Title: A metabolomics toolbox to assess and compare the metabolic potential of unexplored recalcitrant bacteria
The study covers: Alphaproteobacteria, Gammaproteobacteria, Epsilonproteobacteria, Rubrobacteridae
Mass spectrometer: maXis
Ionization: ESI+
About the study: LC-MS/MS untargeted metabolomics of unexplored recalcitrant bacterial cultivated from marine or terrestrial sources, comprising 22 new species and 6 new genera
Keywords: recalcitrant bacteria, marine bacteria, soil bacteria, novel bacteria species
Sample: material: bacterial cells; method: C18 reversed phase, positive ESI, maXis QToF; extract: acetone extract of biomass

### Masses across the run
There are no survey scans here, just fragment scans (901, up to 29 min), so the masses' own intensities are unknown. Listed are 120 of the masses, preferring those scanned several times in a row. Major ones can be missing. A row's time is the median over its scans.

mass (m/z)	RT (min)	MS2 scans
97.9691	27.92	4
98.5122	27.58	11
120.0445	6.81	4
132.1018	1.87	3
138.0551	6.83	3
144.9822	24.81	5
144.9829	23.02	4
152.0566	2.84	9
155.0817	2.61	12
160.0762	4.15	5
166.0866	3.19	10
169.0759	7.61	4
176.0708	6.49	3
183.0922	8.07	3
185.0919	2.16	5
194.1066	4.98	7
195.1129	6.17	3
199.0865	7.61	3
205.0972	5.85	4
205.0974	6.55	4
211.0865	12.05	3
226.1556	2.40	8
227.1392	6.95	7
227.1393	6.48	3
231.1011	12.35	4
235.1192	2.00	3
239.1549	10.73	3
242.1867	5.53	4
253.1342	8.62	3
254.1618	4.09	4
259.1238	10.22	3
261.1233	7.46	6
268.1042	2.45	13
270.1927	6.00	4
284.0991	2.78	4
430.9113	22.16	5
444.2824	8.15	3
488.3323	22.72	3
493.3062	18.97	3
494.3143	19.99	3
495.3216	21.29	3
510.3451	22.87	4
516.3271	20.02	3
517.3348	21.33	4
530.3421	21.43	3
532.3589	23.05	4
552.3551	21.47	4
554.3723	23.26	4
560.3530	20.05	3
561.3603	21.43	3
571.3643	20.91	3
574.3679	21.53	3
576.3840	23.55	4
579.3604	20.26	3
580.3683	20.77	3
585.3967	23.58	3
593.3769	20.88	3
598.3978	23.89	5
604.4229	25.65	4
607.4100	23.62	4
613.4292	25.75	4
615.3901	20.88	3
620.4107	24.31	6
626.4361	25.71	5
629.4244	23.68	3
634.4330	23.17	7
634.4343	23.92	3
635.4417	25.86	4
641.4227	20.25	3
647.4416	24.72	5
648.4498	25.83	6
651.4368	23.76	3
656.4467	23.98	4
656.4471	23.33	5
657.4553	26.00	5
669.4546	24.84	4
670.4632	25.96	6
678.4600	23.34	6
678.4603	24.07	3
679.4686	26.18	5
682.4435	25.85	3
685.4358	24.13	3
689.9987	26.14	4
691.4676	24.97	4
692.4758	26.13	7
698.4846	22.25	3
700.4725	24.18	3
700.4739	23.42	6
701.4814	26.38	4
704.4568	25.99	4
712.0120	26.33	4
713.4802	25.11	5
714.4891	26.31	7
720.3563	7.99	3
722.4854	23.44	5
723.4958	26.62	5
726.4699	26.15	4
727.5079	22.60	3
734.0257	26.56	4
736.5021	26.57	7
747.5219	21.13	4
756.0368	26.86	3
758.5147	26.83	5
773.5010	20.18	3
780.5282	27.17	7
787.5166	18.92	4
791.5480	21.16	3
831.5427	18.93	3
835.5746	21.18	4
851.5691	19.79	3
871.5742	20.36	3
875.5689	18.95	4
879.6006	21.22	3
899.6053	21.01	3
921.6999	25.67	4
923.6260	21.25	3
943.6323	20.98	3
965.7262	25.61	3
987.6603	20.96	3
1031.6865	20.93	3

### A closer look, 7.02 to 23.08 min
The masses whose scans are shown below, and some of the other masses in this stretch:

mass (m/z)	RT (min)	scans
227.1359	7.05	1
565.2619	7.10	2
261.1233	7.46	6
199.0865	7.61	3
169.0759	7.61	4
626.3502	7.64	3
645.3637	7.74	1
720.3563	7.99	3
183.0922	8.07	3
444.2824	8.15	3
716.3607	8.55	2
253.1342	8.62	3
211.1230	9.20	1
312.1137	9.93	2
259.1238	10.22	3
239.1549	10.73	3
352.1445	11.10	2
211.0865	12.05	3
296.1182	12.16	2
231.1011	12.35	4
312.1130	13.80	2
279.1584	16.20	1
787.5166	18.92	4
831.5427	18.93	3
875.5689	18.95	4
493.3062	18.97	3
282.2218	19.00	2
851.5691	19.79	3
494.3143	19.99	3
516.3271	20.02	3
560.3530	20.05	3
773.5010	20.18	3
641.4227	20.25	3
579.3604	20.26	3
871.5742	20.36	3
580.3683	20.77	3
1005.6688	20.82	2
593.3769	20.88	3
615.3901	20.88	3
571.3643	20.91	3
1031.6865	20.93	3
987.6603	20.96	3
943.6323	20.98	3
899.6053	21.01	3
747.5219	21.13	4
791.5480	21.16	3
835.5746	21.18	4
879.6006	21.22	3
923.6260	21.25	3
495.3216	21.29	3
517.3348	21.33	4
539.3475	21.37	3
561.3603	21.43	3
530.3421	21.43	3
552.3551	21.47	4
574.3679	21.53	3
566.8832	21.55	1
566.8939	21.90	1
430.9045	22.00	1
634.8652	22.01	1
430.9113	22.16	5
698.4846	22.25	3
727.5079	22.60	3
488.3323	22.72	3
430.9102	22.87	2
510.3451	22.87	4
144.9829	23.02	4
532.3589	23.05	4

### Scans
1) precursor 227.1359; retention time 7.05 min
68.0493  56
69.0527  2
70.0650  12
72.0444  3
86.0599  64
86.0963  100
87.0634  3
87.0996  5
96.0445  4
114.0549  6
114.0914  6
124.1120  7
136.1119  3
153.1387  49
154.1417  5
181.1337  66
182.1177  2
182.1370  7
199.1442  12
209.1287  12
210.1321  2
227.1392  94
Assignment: Small ions: 86.0963 C5H12N+, 86.0599 C4H8NO+, 70.0650 C4H8N+. Possible markers: 86.0963 (leucine or isoleucine immonium). No formula scored well. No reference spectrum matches.

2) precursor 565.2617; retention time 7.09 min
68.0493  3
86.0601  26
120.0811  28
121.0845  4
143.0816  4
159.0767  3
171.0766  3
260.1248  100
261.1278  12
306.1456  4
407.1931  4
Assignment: Small ions: 120.0811 C8H10N+, 86.0601 C4H8NO+. Possible markers: 120.0811 (phenylalanine immonium). No formula scored well. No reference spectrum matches.

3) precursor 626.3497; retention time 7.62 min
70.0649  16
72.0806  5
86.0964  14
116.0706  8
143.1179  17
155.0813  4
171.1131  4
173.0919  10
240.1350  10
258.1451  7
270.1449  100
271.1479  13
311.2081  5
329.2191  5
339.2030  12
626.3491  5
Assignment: Ion C28H48N7O9+, likely [M+H]+ of C28H47N7O9; structure open. (p = 0.74). Class: Polypeptides.
Fragment ions: m/z 70.0649 C4H8N+; m/z 72.0806 C4H10N+; m/z 86.0964 C5H12N+; m/z 116.0706 C5H10NO2+; m/z 143.1179 C7H15N2O+; m/z 155.0813 C7H11N2O2+; m/z 171.1131 C8H15N2O2+; m/z 173.0919 C7H13N2O3+; m/z 240.1350 C11H18N3O3+; m/z 258.1451 C11H20N3O4+; m/z 270.1449 C12H20N3O4+; m/z 329.2191 C15H29N4O4+; m/z 626.3491 C28H48N7O9+ (precursor)

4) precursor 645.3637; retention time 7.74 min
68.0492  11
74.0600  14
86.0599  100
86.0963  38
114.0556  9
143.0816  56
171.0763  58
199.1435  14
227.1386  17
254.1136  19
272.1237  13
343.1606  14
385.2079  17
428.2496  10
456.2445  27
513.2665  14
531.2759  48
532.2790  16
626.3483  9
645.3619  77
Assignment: Small ions: 171.0763 C7H11N2O3+, 143.0816 C6H11N2O2+, 114.0556 C5H8NO2+, 86.0963 C5H12N+, 86.0599 C4H8NO+, 74.0600 C3H8NO+, 68.0492 C4H6N+. Possible markers: 86.0963 (leucine or isoleucine immonium). No formula scored well. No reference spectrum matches.

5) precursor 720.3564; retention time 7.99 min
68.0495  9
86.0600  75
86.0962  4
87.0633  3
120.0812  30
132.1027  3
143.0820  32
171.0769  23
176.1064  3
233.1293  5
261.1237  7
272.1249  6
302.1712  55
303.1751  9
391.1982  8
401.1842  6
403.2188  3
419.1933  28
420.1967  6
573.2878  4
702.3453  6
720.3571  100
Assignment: Small ions: 120.0812 C8H10N+, 86.0600 C4H8NO+, 68.0495 C4H6N+. Possible markers: 120.0812 (phenylalanine immonium). No formula scored well. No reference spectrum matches.

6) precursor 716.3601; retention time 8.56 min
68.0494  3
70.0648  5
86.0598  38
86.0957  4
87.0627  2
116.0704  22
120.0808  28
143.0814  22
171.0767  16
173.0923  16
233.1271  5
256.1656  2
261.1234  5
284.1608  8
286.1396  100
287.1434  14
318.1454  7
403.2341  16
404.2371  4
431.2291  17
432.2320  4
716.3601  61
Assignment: Ion C34H50N7O10+, likely [M+H]+ of C34H49N7O10; structure open. (p = 0.85).
Fragment ions: m/z 70.0648 C4H8N+; m/z 86.0598 C4H8NO+; m/z 86.0957 C5H12N+; m/z 116.0704 C5H10NO2+; m/z 120.0808 C8H10N+; m/z 143.0814 C6H11N2O2+; m/z 171.0767 C7H11N2O3+; m/z 173.0923 C7H13N2O3+; m/z 261.1234 C14H17N2O3+; m/z 286.1396 C12H20N3O5+; m/z 716.3601 C34H50N7O10+ (precursor)

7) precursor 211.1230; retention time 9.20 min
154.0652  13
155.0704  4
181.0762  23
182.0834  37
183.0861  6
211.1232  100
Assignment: Tentatively 1-propyl-9H-pyrido[3,4-b]indole, CCCc1nccc2c1[nH]c1ccccc12 (C14H14N2, [M+H]+). (p = 0.67).
Possible structures for C14H14N2 [M+H]+ (probability): 1-propyl-9H-pyrido[3,4-b]indole, CCCc1nccc2c1[nH]c1ccccc12 0.67; none of these 0.33
Fragment ions: m/z 154.0652 C11H8N+ (C3H7N lost); m/z 181.0762 C12H9N2+ (C2H6 lost); m/z 182.0834 C12H10N2+•; m/z 211.1232 C14H15N2+ (precursor)

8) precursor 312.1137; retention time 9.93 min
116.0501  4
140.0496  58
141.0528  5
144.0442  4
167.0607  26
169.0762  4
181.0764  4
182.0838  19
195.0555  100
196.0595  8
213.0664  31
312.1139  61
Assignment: Ion C20H14N3O+, likely [M+H]+ of C20H13N3O; structure open. (p = 0.86).
Possible structures for C20H13N3O [M+H]+ (probability): (1H-Indol-3-yl)(9H-pyrido[3,4-b]indol-1-yl)methanone, O=C(c1c[nH]c2ccccc12)c1nccc2c1[nH]c1ccccc12 0.18; Marinoquinoline F, O=C(c1c[nH]c2ccccc12)c1nc2ccccc2c2cc[nH]c12 0.12; 2-(1H-indole-3-carbonyl)-3-(1H-indol-3-yl)prop-2-enenitrile, N#CC(=Cc1c[nH]c2ccccc12)C(=O)c1c[nH]c2ccccc12 0.11; prodeoxyviolacein, O=C1N=C(c2c[nH]c3ccccc23)C=C1c1c[nH]c2ccccc12 0.10; none of these 0.49
Fragment ions: m/z 116.0501 C8H6N+; m/z 140.0496 C10H6N+; m/z 144.0442 C9H6NO+; m/z 167.0607 C11H7N2+; m/z 181.0764 C12H9N2+; m/z 182.0838 C12H10N2+•; m/z 195.0555 C12H7N2O+; m/z 312.1139 C20H14N3O+ (precursor)

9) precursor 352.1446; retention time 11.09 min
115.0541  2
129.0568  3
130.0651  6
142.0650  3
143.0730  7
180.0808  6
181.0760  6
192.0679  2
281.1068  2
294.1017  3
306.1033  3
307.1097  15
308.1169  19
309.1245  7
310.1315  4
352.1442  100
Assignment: Best ion formula, uncertain: C23H18N3O+. (p = 0.88).
Fragment ions: m/z 115.0541 C9H7+; m/z 129.0568 C9H7N+•; m/z 130.0651 C9H8N+; m/z 142.0650 C10H8N+; m/z 143.0730 C10H9N+•; m/z 180.0808 C13H10N+; m/z 181.0760 C12H9N2+; m/z 192.0679 C13H8N2+•; m/z 281.1068 C20H13N2+ (C3H5NO lost); m/z 294.1017 C20H12N3+ (C3H6O lost); m/z 306.1033 C21H12N3+ (C2H6O lost); m/z 307.1097 C21H13N3+•; m/z 352.1442 C23H18N3O+ (precursor)

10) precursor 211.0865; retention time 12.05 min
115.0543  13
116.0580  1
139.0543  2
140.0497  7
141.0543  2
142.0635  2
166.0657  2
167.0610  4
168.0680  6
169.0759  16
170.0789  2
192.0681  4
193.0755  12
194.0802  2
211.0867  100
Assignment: Tentatively 1-acetyl beta carboline, CC(=O)c1nccc2c1[nH]c1ccccc12 or a related isomer (C13H10N2O, [M+H]+). (p = 0.58).
Possible structures for C13H10N2O [M+H]+ (probability): 1-acetyl beta carboline, CC(=O)c1nccc2c1[nH]c1ccccc12 0.48; 1-(1H-perimidin-2-yl)ethanone, CC(=O)C1=Nc2cccc3cccc(c23)N1 0.06; 1-(9H-pyrido[3,4-b]indol-4-yl)ethanone, CC(=O)c1cncc2[nH]c3ccccc3c12 0.03; none of these 0.43
Fragment ions: m/z 115.0543 C9H7+ (C4H4N2O lost); m/z 139.0543 C11H7+ (C2H4N2O lost); m/z 140.0497 C10H6N+ (C3H5NO lost); m/z 166.0657 C12H8N+ (CH3NO lost); m/z 167.0610 C11H7N2+ (C2H4O lost); m/z 168.0680 C11H8N2+•; m/z 169.0759 C11H9N2+ (C2H2O lost); m/z 192.0681 C13H8N2+•; m/z 193.0755 C13H9N2+ (H2O lost); m/z 211.0867 C13H11N2O+ (precursor)

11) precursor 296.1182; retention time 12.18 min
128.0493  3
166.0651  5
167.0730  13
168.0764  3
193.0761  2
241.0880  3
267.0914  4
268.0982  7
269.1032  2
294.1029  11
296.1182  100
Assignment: Ion C20H14N3+, likely [M+H]+ of C20H13N3; structure open. (p = 0.79).
Fragment ions: m/z 128.0493 C9H6N+; m/z 166.0651 C12H8N+; m/z 167.0730 C12H9N+•; m/z 193.0761 C13H9N2+; m/z 241.0880 C18H11N+•; m/z 267.0914 C19H11N2+ (CH3N lost); m/z 296.1182 C20H14N3+ (precursor)

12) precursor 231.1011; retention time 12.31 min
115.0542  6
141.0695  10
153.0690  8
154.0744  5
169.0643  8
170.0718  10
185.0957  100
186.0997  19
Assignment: Ion C14H15O3+, likely [M+H]+ of C14H14O3; structure open. (p = 1.00). Class: Naphthalenes.
Fragment ions: m/z 115.0542 C9H7+; m/z 141.0695 C11H9+ (C3H6O3 lost); m/z 169.0643 C12H9O+ (C2H6O2 lost); m/z 185.0957 C13H13O+ (CH2O2 lost)

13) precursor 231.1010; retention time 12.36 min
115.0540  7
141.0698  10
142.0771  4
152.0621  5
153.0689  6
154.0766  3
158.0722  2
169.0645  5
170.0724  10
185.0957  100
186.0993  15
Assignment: Ion C14H15O3+, likely [M+H]+ of C14H14O3; structure open. (p = 1.00). Class: Naphthalenes.
Fragment ions: m/z 115.0540 C9H7+; m/z 141.0698 C11H9+ (C3H6O3 lost); m/z 169.0645 C12H9O+ (C2H6O2 lost); m/z 170.0724 C12H10O+•; m/z 185.0957 C13H13O+ (CH2O2 lost)

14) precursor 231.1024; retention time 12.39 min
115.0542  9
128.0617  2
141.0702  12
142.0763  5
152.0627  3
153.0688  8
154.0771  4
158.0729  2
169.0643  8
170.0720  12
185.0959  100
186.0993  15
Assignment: Ion C14H15O3+, likely [M+H]+ of C14H14O3; structure open. (p = 1.00). Class: Naphthalenes.
Fragment ions: m/z 115.0542 C9H7+; m/z 141.0702 C11H9+ (C3H6O3 lost); m/z 169.0643 C12H9O+ (C2H6O2 lost); m/z 170.0720 C12H10O+•; m/z 185.0959 C13H13O+ (CH2O2 lost)

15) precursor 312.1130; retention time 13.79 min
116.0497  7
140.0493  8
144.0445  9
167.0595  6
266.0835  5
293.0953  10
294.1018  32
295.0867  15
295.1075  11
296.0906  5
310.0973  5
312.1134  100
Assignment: Ion C20H14N3O+, likely [M+H]+ of C20H13N3O; structure open. (p = 0.94).
Possible structures for C20H13N3O [M+H]+ (probability): 6-(1H-indol-3-yl)-2-oxo-4-phenyl-1H-pyridine-3-carbonitrile, N#Cc1c(-c2ccccc2)cc(-c2c[nH]c3ccccc23)[nH]c1=O 0.08; 2-(9H-pyrido[3,4-b]indol-1-yl)quinolin-8-ol, Oc1cccc2ccc(-c3nccc4c3[nH]c3ccccc34)nc12 0.05; O=c1cc(-c2nccc3c2[nH]c2ccccc23)c2ccccc2[nH]1 (in silico) 0.04; none of these 0.83
Fragment ions: m/z 116.0497 C8H6N+; m/z 140.0493 C10H6N+; m/z 144.0445 C9H6NO+; m/z 266.0835 C19H10N2+•; m/z 293.0953 C20H11N3+•; m/z 294.1018 C20H12N3+ (H2O lost); m/z 295.0867 C20H11N2O+ (NH3 lost); m/z 312.1134 C20H14N3O+ (precursor)

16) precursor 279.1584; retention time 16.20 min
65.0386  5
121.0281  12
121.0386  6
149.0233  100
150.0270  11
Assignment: Ion C16H23O4+, likely [M+H]+ of C16H22O4; structure open. (p = 0.77). Class: Benzene and substituted derivatives.
Fragment ions: m/z 65.0386 C5H5+; m/z 121.0281 C7H5O2+; m/z 149.0233 C8H5O3+

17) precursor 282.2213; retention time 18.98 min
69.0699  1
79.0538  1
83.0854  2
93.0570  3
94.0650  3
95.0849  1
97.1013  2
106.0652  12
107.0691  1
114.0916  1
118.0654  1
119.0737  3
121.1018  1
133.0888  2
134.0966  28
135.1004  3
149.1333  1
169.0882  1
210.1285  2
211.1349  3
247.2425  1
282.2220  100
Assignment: Tentatively N-phenyl-4-(2,4,4-trimethylpentan-2-yl)aniline, CC(C)(C)CC(C)(C)c1ccc(Nc2ccccc2)cc1 (C20H27N, [M+H]+). (p = 0.53). Class: Benzene and substituted derivatives.
Possible structures for C20H27N [M+H]+ (probability): N-phenyl-4-(2,4,4-trimethylpentan-2-yl)aniline, CC(C)(C)CC(C)(C)c1ccc(Nc2ccccc2)cc1 0.53; DBDPA, CC(C)(C)c1ccc(Nc2ccc(C(C)(C)C)cc2)cc1 0.10; 4-(2-methylheptan-2-yl)-N-phenylaniline, CCCCCC(C)(C)c1ccc(Nc2ccccc2)cc1 0.06; none of these 0.31
Fragment ions: m/z 69.0699 C5H9+; m/z 83.0854 C6H11+; m/z 93.0570 C6H7N+•; m/z 94.0650 C6H8N+; m/z 97.1013 C7H13+; m/z 106.0652 C7H8N+; m/z 134.0966 C9H12N+; m/z 210.1285 C15H16N+ (C5H12 lost); m/z 282.2220 C20H28N+ (precursor)

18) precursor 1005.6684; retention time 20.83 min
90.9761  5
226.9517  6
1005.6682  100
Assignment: Best ion formula, uncertain: C60H93O12+. This scan alone may not settle the call.

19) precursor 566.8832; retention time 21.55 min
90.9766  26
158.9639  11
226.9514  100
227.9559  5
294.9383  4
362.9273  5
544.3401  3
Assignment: Reads as inorganic or metal-containing ion. (p = 0.80)

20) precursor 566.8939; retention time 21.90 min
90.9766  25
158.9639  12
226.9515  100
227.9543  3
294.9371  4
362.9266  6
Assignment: Reads as inorganic or metal-containing ion. (p = 0.80)

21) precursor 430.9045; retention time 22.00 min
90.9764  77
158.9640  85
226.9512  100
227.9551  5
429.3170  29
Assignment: Reads as inorganic or metal-containing ion. (p = 0.80)

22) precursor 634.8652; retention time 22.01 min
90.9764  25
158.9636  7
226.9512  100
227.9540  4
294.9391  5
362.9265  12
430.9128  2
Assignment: Reads as inorganic or metal-containing ion. (p = 0.80)

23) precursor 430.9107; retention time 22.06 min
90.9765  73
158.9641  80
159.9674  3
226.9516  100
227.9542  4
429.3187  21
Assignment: Reads as salt cluster ion. (p = 0.80)

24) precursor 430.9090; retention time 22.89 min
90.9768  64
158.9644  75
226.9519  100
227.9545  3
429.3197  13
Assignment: Reads as inorganic or metal-containing ion. (p = 0.80)

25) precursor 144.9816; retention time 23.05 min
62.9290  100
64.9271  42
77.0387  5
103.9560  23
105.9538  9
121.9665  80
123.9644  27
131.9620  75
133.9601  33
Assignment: Reads as inorganic or metal-containing ion. (p = 0.80)

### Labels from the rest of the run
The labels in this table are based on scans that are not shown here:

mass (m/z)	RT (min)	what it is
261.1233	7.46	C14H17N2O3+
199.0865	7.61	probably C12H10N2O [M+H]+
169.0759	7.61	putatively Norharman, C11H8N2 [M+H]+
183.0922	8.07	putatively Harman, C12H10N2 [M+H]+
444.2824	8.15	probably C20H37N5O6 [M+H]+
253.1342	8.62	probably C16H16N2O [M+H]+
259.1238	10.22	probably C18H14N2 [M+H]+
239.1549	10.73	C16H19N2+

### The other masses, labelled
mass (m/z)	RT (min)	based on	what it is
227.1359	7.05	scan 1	unknown
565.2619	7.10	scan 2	unknown
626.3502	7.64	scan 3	probably C28H47N7O9 [M+H]+
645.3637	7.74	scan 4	unknown
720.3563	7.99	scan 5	unknown
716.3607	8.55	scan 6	probably C34H49N7O10 [M+H]+
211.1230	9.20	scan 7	tentatively 1-propyl-9H-pyrido[3,4-b]indole, C14H14N2 [M+H]+
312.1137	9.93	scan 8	probably C20H13N3O [M+H]+
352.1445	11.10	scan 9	tentatively C23H18N3O+
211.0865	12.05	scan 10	tentatively 1-acetyl beta carboline or an isomer, C13H10N2O [M+H]+
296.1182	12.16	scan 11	probably C20H13N3 [M+H]+
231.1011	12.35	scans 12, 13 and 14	probably C14H14O3 [M+H]+
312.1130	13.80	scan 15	probably C20H13N3O [M+H]+
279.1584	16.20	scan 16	probably C16H22O4 [M+H]+
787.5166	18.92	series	probably an ethoxylated polymer, one of a series with steps of C2H4O
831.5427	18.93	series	probably an ethoxylated polymer, one of a series with steps of C2H4O
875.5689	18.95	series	probably an ethoxylated polymer, one of a series with steps of C2H4O
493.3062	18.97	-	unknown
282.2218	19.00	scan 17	tentatively N-phenyl-4-(2,4,4-trimethylpentan-2-yl)aniline, C20H27N [M+H]+, usually a lab contaminant
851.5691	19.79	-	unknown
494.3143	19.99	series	probably an ethoxylated polymer, one of a series with steps of C2H4O
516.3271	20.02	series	probably an ethoxylated polymer, one of a series with steps of C2H4O
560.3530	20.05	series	probably an ethoxylated polymer, one of a series with steps of C2H4O
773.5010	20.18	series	probably an ethoxylated polymer, one of a series with steps of C2H4O
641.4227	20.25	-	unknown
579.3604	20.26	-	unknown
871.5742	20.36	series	probably an ethoxylated polymer, one of a series with steps of C2H4O
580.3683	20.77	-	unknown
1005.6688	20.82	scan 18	tentatively C60H93O12+
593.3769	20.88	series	probably an ethoxylated polymer, one of a series with steps of C2H4O
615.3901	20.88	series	probably an ethoxylated polymer, one of a series with steps of C2H4O
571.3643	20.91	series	probably an ethoxylated polymer, one of a series with steps of C2H4O
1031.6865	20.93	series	probably an ethoxylated polymer, one of a series with steps of C2H4O
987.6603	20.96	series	probably an ethoxylated polymer, one of a series with steps of C2H4O
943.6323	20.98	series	probably an ethoxylated polymer, one of a series with steps of C2H4O
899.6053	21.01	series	probably an ethoxylated polymer, one of a series with steps of C2H4O
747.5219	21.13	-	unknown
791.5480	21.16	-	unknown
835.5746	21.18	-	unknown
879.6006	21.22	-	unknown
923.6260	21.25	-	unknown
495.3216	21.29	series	probably an ethoxylated polymer, one of a series with steps of C2H4O
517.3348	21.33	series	probably an ethoxylated polymer, one of a series with steps of C2H4O
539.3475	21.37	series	probably an ethoxylated polymer, one of a series with steps of C2H4O
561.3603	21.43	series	probably an ethoxylated polymer, one of a series with steps of C2H4O
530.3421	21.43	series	probably an ethoxylated polymer, one of a series with steps of C2H4O
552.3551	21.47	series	probably an ethoxylated polymer, one of a series with steps of C2H4O
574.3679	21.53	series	probably an ethoxylated polymer, one of a series with steps of C2H4O
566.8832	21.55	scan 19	probably an inorganic or metal-containing ion
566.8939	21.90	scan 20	probably an inorganic or metal-containing ion
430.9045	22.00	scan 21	probably an inorganic or metal-containing ion
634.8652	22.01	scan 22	probably an inorganic or metal-containing ion
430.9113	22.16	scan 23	probably a salt cluster ion
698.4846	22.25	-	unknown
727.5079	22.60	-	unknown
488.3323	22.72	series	probably an ethoxylated polymer, one of a series with steps of C2H4O
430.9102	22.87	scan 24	probably an inorganic or metal-containing ion
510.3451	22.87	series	probably an ethoxylated polymer, one of a series with steps of C2H4O
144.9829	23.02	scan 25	probably an inorganic or metal-containing ion
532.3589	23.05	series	probably an ethoxylated polymer, one of a series with steps of C2H4O